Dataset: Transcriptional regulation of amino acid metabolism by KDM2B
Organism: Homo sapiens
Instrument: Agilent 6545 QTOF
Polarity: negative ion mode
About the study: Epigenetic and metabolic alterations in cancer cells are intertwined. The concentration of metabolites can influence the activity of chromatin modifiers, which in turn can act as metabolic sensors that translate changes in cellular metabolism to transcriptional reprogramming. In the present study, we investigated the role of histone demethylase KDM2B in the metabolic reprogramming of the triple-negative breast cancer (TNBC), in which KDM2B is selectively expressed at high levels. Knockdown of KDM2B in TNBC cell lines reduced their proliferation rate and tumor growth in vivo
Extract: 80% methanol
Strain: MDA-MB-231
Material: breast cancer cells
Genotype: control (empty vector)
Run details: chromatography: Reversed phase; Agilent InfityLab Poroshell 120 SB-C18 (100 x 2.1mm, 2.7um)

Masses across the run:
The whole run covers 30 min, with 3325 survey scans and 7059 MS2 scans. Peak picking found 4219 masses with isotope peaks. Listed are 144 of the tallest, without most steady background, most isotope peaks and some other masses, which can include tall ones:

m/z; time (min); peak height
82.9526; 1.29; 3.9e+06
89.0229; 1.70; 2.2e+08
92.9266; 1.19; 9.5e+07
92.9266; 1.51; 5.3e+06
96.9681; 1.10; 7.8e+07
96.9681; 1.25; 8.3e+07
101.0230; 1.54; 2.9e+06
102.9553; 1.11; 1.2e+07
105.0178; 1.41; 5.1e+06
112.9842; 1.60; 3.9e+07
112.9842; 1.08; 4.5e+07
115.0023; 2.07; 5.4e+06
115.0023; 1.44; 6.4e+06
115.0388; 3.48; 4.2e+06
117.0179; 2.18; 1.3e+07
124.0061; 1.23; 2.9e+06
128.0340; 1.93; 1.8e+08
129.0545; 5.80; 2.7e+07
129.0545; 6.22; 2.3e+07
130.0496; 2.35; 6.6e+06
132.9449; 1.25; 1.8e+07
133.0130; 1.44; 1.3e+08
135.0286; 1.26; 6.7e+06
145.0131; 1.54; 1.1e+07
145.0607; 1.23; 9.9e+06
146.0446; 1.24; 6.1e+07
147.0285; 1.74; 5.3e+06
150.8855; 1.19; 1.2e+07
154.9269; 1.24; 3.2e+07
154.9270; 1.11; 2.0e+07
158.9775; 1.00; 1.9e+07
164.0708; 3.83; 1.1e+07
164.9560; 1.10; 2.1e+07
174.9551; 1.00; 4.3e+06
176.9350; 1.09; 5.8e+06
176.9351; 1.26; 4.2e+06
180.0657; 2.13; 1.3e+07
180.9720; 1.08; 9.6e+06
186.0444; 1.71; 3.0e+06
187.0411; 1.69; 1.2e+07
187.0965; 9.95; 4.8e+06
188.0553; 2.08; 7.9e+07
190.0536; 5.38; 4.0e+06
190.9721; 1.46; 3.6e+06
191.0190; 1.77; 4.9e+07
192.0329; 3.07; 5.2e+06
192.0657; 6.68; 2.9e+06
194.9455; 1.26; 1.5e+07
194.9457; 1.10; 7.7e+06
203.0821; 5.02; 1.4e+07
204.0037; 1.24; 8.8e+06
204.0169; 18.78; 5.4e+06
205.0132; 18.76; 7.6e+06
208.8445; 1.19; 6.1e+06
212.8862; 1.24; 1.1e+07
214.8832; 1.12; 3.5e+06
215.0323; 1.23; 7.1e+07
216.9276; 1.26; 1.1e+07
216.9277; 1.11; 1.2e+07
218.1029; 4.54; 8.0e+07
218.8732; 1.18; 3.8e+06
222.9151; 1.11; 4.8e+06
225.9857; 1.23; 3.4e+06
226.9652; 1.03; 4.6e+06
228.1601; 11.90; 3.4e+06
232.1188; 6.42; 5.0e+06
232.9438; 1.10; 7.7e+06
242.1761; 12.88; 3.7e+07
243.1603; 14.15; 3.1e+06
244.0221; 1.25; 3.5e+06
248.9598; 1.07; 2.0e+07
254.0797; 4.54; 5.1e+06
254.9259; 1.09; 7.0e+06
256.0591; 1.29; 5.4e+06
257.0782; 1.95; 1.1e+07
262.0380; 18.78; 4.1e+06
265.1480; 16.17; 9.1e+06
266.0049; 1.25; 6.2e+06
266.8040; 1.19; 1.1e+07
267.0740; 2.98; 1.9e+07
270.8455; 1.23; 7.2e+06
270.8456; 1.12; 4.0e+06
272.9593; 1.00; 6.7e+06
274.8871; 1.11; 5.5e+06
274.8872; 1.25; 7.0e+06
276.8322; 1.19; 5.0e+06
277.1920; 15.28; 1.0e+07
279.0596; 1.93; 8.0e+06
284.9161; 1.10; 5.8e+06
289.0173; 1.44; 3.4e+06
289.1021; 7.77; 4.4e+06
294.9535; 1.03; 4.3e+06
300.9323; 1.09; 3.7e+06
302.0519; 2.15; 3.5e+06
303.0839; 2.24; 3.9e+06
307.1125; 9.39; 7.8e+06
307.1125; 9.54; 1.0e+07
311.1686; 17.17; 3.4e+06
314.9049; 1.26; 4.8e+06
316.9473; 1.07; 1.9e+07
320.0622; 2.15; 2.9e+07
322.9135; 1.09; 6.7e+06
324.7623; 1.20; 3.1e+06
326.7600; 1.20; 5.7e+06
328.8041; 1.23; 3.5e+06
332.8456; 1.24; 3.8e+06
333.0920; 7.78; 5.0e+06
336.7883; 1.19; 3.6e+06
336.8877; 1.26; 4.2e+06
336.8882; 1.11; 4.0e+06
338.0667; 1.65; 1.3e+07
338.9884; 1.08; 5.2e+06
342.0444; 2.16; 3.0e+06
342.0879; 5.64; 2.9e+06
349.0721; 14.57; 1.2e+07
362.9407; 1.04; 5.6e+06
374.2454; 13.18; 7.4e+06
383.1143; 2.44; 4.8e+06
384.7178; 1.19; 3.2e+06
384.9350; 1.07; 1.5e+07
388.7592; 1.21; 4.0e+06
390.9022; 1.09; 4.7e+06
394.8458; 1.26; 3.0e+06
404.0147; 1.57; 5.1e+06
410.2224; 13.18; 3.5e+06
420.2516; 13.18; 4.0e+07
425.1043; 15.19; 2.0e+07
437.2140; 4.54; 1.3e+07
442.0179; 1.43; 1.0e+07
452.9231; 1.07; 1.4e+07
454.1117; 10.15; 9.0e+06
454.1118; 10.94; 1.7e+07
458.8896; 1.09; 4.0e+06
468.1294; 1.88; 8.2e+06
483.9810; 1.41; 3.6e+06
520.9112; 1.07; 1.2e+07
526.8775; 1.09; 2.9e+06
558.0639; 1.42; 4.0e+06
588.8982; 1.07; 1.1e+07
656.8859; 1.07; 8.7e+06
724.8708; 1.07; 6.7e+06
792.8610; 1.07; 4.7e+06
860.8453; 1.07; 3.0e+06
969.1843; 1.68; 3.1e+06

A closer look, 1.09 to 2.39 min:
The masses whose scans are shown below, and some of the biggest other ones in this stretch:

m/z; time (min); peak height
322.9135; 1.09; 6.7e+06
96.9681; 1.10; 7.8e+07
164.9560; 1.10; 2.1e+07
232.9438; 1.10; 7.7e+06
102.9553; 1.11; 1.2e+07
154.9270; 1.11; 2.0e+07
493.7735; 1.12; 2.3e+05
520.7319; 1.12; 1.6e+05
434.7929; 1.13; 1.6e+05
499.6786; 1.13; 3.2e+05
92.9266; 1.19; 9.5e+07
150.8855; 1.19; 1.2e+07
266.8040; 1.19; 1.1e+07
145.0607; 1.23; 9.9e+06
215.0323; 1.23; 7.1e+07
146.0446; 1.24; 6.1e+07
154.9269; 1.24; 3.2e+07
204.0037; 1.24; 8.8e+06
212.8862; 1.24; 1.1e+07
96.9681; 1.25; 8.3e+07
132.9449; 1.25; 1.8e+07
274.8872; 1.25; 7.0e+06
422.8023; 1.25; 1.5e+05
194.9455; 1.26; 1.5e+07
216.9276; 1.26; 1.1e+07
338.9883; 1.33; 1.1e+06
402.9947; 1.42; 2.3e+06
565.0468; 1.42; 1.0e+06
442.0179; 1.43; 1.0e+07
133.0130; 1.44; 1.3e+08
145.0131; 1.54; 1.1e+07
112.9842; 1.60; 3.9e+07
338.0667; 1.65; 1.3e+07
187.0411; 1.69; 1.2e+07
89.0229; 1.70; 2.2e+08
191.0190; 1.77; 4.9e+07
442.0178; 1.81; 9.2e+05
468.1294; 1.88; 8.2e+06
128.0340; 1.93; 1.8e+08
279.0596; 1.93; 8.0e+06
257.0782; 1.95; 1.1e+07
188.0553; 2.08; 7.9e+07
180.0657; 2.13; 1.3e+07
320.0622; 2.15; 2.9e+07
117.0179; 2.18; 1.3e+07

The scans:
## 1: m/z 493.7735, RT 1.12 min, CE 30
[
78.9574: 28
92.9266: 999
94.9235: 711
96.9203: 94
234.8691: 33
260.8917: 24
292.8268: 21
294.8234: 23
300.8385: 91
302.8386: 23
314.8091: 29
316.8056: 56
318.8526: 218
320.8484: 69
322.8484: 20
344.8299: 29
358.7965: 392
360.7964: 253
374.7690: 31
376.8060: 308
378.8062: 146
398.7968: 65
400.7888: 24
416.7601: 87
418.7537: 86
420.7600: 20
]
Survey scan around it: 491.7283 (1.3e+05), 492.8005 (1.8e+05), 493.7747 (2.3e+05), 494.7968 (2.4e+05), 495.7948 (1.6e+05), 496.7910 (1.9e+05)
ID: Reads as inorganic or metal-containing ion.

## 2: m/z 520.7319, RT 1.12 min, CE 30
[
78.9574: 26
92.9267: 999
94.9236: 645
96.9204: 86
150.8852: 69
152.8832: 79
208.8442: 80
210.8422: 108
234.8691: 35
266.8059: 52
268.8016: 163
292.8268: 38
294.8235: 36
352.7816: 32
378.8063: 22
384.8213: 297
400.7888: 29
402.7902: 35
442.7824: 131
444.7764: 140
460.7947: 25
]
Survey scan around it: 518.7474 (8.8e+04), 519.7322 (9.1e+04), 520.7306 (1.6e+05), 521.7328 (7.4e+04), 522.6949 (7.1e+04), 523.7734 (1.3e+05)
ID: Reads as inorganic or metal-containing ion.

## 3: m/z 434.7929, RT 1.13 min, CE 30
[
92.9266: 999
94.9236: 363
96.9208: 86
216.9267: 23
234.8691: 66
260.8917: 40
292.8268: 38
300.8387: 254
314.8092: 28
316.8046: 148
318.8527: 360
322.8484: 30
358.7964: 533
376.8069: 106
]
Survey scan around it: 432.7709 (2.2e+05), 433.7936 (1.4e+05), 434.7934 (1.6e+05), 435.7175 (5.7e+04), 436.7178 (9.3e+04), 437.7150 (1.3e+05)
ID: Reads as inorganic or metal-containing ion.

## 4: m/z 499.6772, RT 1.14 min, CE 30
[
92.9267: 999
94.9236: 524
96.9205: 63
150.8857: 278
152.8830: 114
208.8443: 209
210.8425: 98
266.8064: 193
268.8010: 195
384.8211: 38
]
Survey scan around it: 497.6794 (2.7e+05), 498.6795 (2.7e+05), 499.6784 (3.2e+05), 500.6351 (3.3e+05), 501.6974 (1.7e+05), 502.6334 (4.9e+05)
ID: Reads as inorganic or metal-containing ion.

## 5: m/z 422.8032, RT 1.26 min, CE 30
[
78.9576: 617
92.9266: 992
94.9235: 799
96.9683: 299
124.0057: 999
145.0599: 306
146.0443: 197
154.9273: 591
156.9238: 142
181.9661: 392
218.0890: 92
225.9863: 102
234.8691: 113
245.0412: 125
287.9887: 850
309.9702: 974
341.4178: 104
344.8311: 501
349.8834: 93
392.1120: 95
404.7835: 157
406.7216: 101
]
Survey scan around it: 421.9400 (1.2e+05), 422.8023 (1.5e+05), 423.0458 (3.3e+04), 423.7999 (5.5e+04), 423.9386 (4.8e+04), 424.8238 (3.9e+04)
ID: Reads as inorganic or metal-containing ion.

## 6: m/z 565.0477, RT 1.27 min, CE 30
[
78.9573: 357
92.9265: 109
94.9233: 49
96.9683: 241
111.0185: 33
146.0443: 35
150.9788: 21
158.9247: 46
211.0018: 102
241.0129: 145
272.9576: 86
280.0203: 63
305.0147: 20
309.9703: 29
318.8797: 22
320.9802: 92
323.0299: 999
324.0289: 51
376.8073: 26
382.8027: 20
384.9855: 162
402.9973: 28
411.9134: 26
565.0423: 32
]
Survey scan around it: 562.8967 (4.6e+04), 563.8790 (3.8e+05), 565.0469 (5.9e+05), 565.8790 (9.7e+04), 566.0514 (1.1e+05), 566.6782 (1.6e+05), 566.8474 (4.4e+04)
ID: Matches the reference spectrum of Uridine diphosphate glucose. Formula C15H24N2O17P2, ion [M-H]-, structure O=c1nc(O)ccn1C1OC(COP(=O)(O)OP(=O)(O)OC2OC(CO)C(O)C(O)C2O)C(O)C1O. No standard was run, so an isomer is possible. (Nucleosides, nucleotides, and analogues > Pyrimidine nucleotides).
Fragment ions: 565.0423 precursor; 323.0299 C14H12O7P-; 280.0203 C8H11NO8P-; 150.9788 C3H4O5P-; 111.0185 C4H3N2O2-; 96.9683 H2O4P-

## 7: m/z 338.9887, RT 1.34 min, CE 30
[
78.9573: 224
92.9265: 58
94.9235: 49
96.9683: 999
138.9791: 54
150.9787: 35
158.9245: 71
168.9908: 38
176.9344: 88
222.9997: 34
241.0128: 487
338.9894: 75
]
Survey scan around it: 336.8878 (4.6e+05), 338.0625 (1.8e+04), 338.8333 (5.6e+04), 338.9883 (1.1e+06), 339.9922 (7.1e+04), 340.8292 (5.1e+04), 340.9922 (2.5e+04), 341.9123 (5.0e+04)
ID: Composition C6H13O12P2-; not identified further. This ion alone may not settle the call.
Fragment ions: 338.9894 precursor; 138.9791 C2H4O5P-; 96.9683 H2O4P-

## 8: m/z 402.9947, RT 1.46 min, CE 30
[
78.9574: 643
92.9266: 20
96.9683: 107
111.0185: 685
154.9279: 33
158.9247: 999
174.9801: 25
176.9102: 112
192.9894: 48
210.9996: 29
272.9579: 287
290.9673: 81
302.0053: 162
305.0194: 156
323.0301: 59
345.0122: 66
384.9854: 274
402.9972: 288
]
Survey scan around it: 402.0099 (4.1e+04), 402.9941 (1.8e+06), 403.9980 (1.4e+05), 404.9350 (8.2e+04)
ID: Level 2: Uridine 5'-diphosphate | C9H14N2O12P2 | [M-H]- | O=c1nc(O)ccn1C1OC(COP(=O)(O)OP(=O)(O)O)C(O)C1O. (Pyrimidine nucleotides).
Fragment ions: 272.9579 C8H5NO6P2-•; 210.9996 C5H8O7P-; 192.9894 C5H6O6P-; 111.0185 C4H3N2O2-; 96.9683 H2O4P- dihydrogen phosphate

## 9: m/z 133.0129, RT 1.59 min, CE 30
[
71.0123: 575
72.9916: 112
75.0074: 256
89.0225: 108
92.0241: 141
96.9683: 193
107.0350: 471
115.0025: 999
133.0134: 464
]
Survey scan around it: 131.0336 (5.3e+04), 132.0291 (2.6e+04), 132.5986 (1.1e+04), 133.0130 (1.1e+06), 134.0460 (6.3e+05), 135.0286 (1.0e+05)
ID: Composition C4H5O5-; not identified further.
Fragment ions: 133.0134 precursor; 115.0025 C4H3O4- (H2O lost); 75.0074 C2H3O3- (C2H2O2 lost); 72.9916 C2HO3- (C2H4O2 lost); 71.0123 C3H3O2- (CH2O3 lost)

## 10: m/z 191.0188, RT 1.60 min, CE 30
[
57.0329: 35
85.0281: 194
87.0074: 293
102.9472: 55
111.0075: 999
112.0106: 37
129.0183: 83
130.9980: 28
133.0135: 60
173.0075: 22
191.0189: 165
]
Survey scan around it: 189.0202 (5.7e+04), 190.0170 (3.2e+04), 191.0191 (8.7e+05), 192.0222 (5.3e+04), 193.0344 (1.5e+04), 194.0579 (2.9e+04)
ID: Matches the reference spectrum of Citric acid. Formula C6H8O7, ion [M-H]-, structure O=C(O)CC(O)(CC(=O)O)C(=O)O. (Organic acids and derivatives / Carboxylic acids and derivatives).
Fragment ions: 191.0189 precursor; 173.0075 C6H5O6- (H2O lost); 130.9980 C4H3O5- (C2H4O2 lost); 129.0183 C5H5O4- (CH2O3 lost); 111.0075 C5H3O3- (CH4O4 lost); 87.0074 C3H3O3-; 85.0281 C4H5O2-

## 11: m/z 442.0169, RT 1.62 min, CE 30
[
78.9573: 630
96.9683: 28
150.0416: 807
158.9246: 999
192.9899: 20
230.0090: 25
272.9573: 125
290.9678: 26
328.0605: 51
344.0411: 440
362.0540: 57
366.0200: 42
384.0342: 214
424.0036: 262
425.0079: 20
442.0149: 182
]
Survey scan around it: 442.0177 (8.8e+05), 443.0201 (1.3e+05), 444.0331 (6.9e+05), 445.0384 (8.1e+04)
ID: Putatively Guanosine diphosphate (C10H15N5O11P2, [M-H]-): Nc1nc(=O)c2ncn(C3OC(COP(=O)(O)OP(=O)(O)O)C(O)C3O)c2[nH]1. (Nucleosides, nucleotides, and analogues / Purine nucleotides).
Fragment ions: 442.0149 precursor; 424.0036 C10H12N5O10P2- (H2O lost); 272.9573 C8H5NO6P2-•; 230.0090 C3H10N3O5P2-; 96.9683 H2O4P- dihydrogen phosphate

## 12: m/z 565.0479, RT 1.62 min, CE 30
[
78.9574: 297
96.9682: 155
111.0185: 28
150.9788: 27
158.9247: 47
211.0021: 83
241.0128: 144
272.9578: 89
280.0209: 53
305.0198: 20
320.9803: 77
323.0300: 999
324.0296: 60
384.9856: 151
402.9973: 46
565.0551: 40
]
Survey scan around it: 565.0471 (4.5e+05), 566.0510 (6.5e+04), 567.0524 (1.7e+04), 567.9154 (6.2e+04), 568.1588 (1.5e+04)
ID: [M-H]- of Uridine diphosphate glucose (C15H24N2O17P2); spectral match. O=c1nc(O)ccn1C1OC(COP(=O)(O)OP(=O)(O)OC2OC(CO)C(O)C(O)C2O)C(O)C1O Isomers are not excluded. (Nucleosides, nucleotides, and analogues > Pyrimidine nucleotides).
Fragment ions: 323.0300 C14H12O7P-; 280.0209 C8H11NO8P-; 150.9788 C3H4O5P-; 111.0185 C4H3N2O2-; 96.9682 H2O4P-

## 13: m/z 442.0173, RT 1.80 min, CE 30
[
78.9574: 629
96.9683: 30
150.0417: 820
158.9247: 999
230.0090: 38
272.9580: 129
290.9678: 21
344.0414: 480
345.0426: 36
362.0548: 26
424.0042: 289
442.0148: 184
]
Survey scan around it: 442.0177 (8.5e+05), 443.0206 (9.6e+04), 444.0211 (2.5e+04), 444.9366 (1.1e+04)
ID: [M-H]- of Guanosine diphosphate (C10H15N5O11P2); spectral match. Nc1nc(=O)c2ncn(C3OC(COP(=O)(O)OP(=O)(O)O)C(O)C3O)c2[nH]1. Class: Nucleosides, nucleotides, and analogues > Purine nucleotides.
Fragment ions: 442.0148 precursor; 424.0042 C10H12N5O10P2- (H2O lost); 272.9580 C8H5NO6P2-•; 230.0090 C3H10N3O5P2-; 96.9683 H2O4P- dihydrogen phosphate

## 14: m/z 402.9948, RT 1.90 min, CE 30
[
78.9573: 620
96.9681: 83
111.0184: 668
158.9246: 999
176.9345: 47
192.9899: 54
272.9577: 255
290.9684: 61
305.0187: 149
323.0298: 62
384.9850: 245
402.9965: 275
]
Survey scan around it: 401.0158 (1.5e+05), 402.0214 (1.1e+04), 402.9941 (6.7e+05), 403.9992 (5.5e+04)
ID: C9H14N2O12P2, seen as [M-H]-. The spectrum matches Uridine 5'-diphosphate, O=c1nc(O)ccn1C1OC(COP(=O)(O)OP(=O)(O)O)C(O)C1O (MSI level 2). Compound class: Nucleosides, nucleotides, and analogues > Pyrimidine nucleotides.
Fragment ions: 272.9577 C8H5NO6P2-•; 192.9899 C5H6O6P-; 111.0184 C4H3N2O2-; 96.9681 H2O4P- dihydrogen phosphate

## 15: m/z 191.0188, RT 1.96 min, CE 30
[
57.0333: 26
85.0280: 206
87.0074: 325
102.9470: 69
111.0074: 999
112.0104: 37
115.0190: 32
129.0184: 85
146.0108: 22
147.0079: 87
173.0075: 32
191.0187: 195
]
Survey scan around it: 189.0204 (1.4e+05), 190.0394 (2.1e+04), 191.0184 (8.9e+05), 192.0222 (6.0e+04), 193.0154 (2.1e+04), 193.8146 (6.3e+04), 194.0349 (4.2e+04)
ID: Putatively Citric acid (C6H8O7, [M-H]-): O=C(O)CC(O)(CC(=O)O)C(=O)O. (Organic acids and derivatives / Carboxylic acids and derivatives).
Fragment ions: 191.0187 precursor; 173.0075 C6H5O6- (H2O lost); 129.0184 C5H5O4- (CH2O3 lost); 111.0074 C5H3O3- (CH4O4 lost); 87.0074 C3H3O3-; 85.0280 C4H5O2-; 57.0333 C3H5O-

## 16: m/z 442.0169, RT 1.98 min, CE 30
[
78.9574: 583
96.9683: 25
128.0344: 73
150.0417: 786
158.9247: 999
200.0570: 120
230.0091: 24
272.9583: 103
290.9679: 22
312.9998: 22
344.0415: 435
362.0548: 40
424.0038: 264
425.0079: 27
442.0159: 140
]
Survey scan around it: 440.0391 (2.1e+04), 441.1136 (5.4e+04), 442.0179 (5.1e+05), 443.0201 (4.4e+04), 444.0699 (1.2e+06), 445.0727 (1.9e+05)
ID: [M-H]- of Guanosine diphosphate (C10H15N5O11P2); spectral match. Nc1nc(=O)c2ncn(C3OC(COP(=O)(O)OP(=O)(O)O)C(O)C3O)c2[nH]1. Belongs to Purine nucleotides.
Fragment ions: 442.0159 precursor; 424.0038 C10H12N5O10P2- (H2O lost); 272.9583 C8H5NO6P2-•; 230.0091 C3H10N3O5P2-; 96.9683 H2O4P- dihydrogen phosphate

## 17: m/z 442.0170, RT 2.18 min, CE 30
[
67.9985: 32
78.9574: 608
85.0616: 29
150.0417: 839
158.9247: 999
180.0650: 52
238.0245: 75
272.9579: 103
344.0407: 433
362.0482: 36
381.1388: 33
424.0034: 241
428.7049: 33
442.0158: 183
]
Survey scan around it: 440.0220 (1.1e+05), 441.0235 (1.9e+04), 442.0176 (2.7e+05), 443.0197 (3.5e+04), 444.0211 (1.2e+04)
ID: Neutral formula C10H15N5O11P2 ([M-H]-); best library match Guanosine diphosphate, SMILES Nc1nc(=O)c2ncn(C3OC(COP(=O)(O)OP(=O)(O)O)C(O)C3O)c2[nH]1. Belongs to Nucleosides, nucleotides, and analogues / Purine nucleotides.
Fragment ions: 442.0158 precursor; 424.0034 C10H12N5O10P2- (H2O lost); 272.9579 C8H5NO6P2-•

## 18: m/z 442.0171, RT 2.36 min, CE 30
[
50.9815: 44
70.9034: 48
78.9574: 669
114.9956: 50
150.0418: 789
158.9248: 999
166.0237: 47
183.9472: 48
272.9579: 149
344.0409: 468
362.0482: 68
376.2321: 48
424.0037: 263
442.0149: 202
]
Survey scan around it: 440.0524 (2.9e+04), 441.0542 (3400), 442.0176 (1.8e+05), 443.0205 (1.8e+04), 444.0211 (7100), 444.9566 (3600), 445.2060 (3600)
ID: Guanosine diphosphate, C10H15N5O11P2, [M-H]-, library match (level 2). SMILES Nc1nc(=O)c2ncn(C3OC(COP(=O)(O)OP(=O)(O)O)C(O)C3O)c2[nH]1. Belongs to Purine nucleotides.
Fragment ions: 442.0149 precursor; 424.0037 C10H12N5O10P2- (H2O lost); 272.9579 C8H5NO6P2-•; 78.9574 O3P- metaphosphate

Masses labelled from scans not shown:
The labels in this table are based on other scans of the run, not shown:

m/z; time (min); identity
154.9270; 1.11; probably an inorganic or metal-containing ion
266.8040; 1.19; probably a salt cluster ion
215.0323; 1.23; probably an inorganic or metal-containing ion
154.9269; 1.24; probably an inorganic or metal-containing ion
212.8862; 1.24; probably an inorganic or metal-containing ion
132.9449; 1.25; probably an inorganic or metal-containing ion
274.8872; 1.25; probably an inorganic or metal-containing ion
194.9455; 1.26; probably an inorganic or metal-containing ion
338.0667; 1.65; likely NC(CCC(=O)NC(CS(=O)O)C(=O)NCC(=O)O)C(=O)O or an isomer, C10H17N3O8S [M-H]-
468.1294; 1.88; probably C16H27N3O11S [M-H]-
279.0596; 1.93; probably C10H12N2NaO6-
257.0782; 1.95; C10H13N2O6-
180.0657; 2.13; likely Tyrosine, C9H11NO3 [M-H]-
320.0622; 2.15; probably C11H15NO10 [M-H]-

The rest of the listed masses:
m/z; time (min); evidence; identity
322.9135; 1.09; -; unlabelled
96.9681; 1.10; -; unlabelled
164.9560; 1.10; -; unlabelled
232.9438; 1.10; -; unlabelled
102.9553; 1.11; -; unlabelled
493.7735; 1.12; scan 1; probably an inorganic or metal-containing ion
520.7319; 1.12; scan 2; probably an inorganic or metal-containing ion
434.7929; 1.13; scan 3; probably an inorganic or metal-containing ion
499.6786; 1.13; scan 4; probably an inorganic or metal-containing ion
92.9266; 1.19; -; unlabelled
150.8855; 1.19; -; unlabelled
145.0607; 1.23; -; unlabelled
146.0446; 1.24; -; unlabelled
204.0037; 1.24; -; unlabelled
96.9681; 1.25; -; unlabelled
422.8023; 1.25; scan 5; probably an inorganic or metal-containing ion
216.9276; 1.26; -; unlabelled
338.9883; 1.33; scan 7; probably C6H13O12P2-
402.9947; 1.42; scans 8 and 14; putatively Uridine 5'-diphosphate, C9H14N2O12P2 [M-H]-
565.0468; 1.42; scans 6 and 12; putatively Uridine diphosphate glucose or an isomer, C15H24N2O17P2 [M-H]-
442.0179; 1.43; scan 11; putatively Guanosine diphosphate, C10H15N5O11P2 [M-H]-
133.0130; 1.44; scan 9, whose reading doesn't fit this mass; unlabelled
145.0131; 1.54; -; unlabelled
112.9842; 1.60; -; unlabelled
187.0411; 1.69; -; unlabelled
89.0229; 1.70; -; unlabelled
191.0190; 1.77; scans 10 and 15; putatively Citric acid, C6H8O7 [M-H]-
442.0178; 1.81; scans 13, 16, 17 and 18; putatively Guanosine diphosphate, C10H15N5O11P2 [M-H]-
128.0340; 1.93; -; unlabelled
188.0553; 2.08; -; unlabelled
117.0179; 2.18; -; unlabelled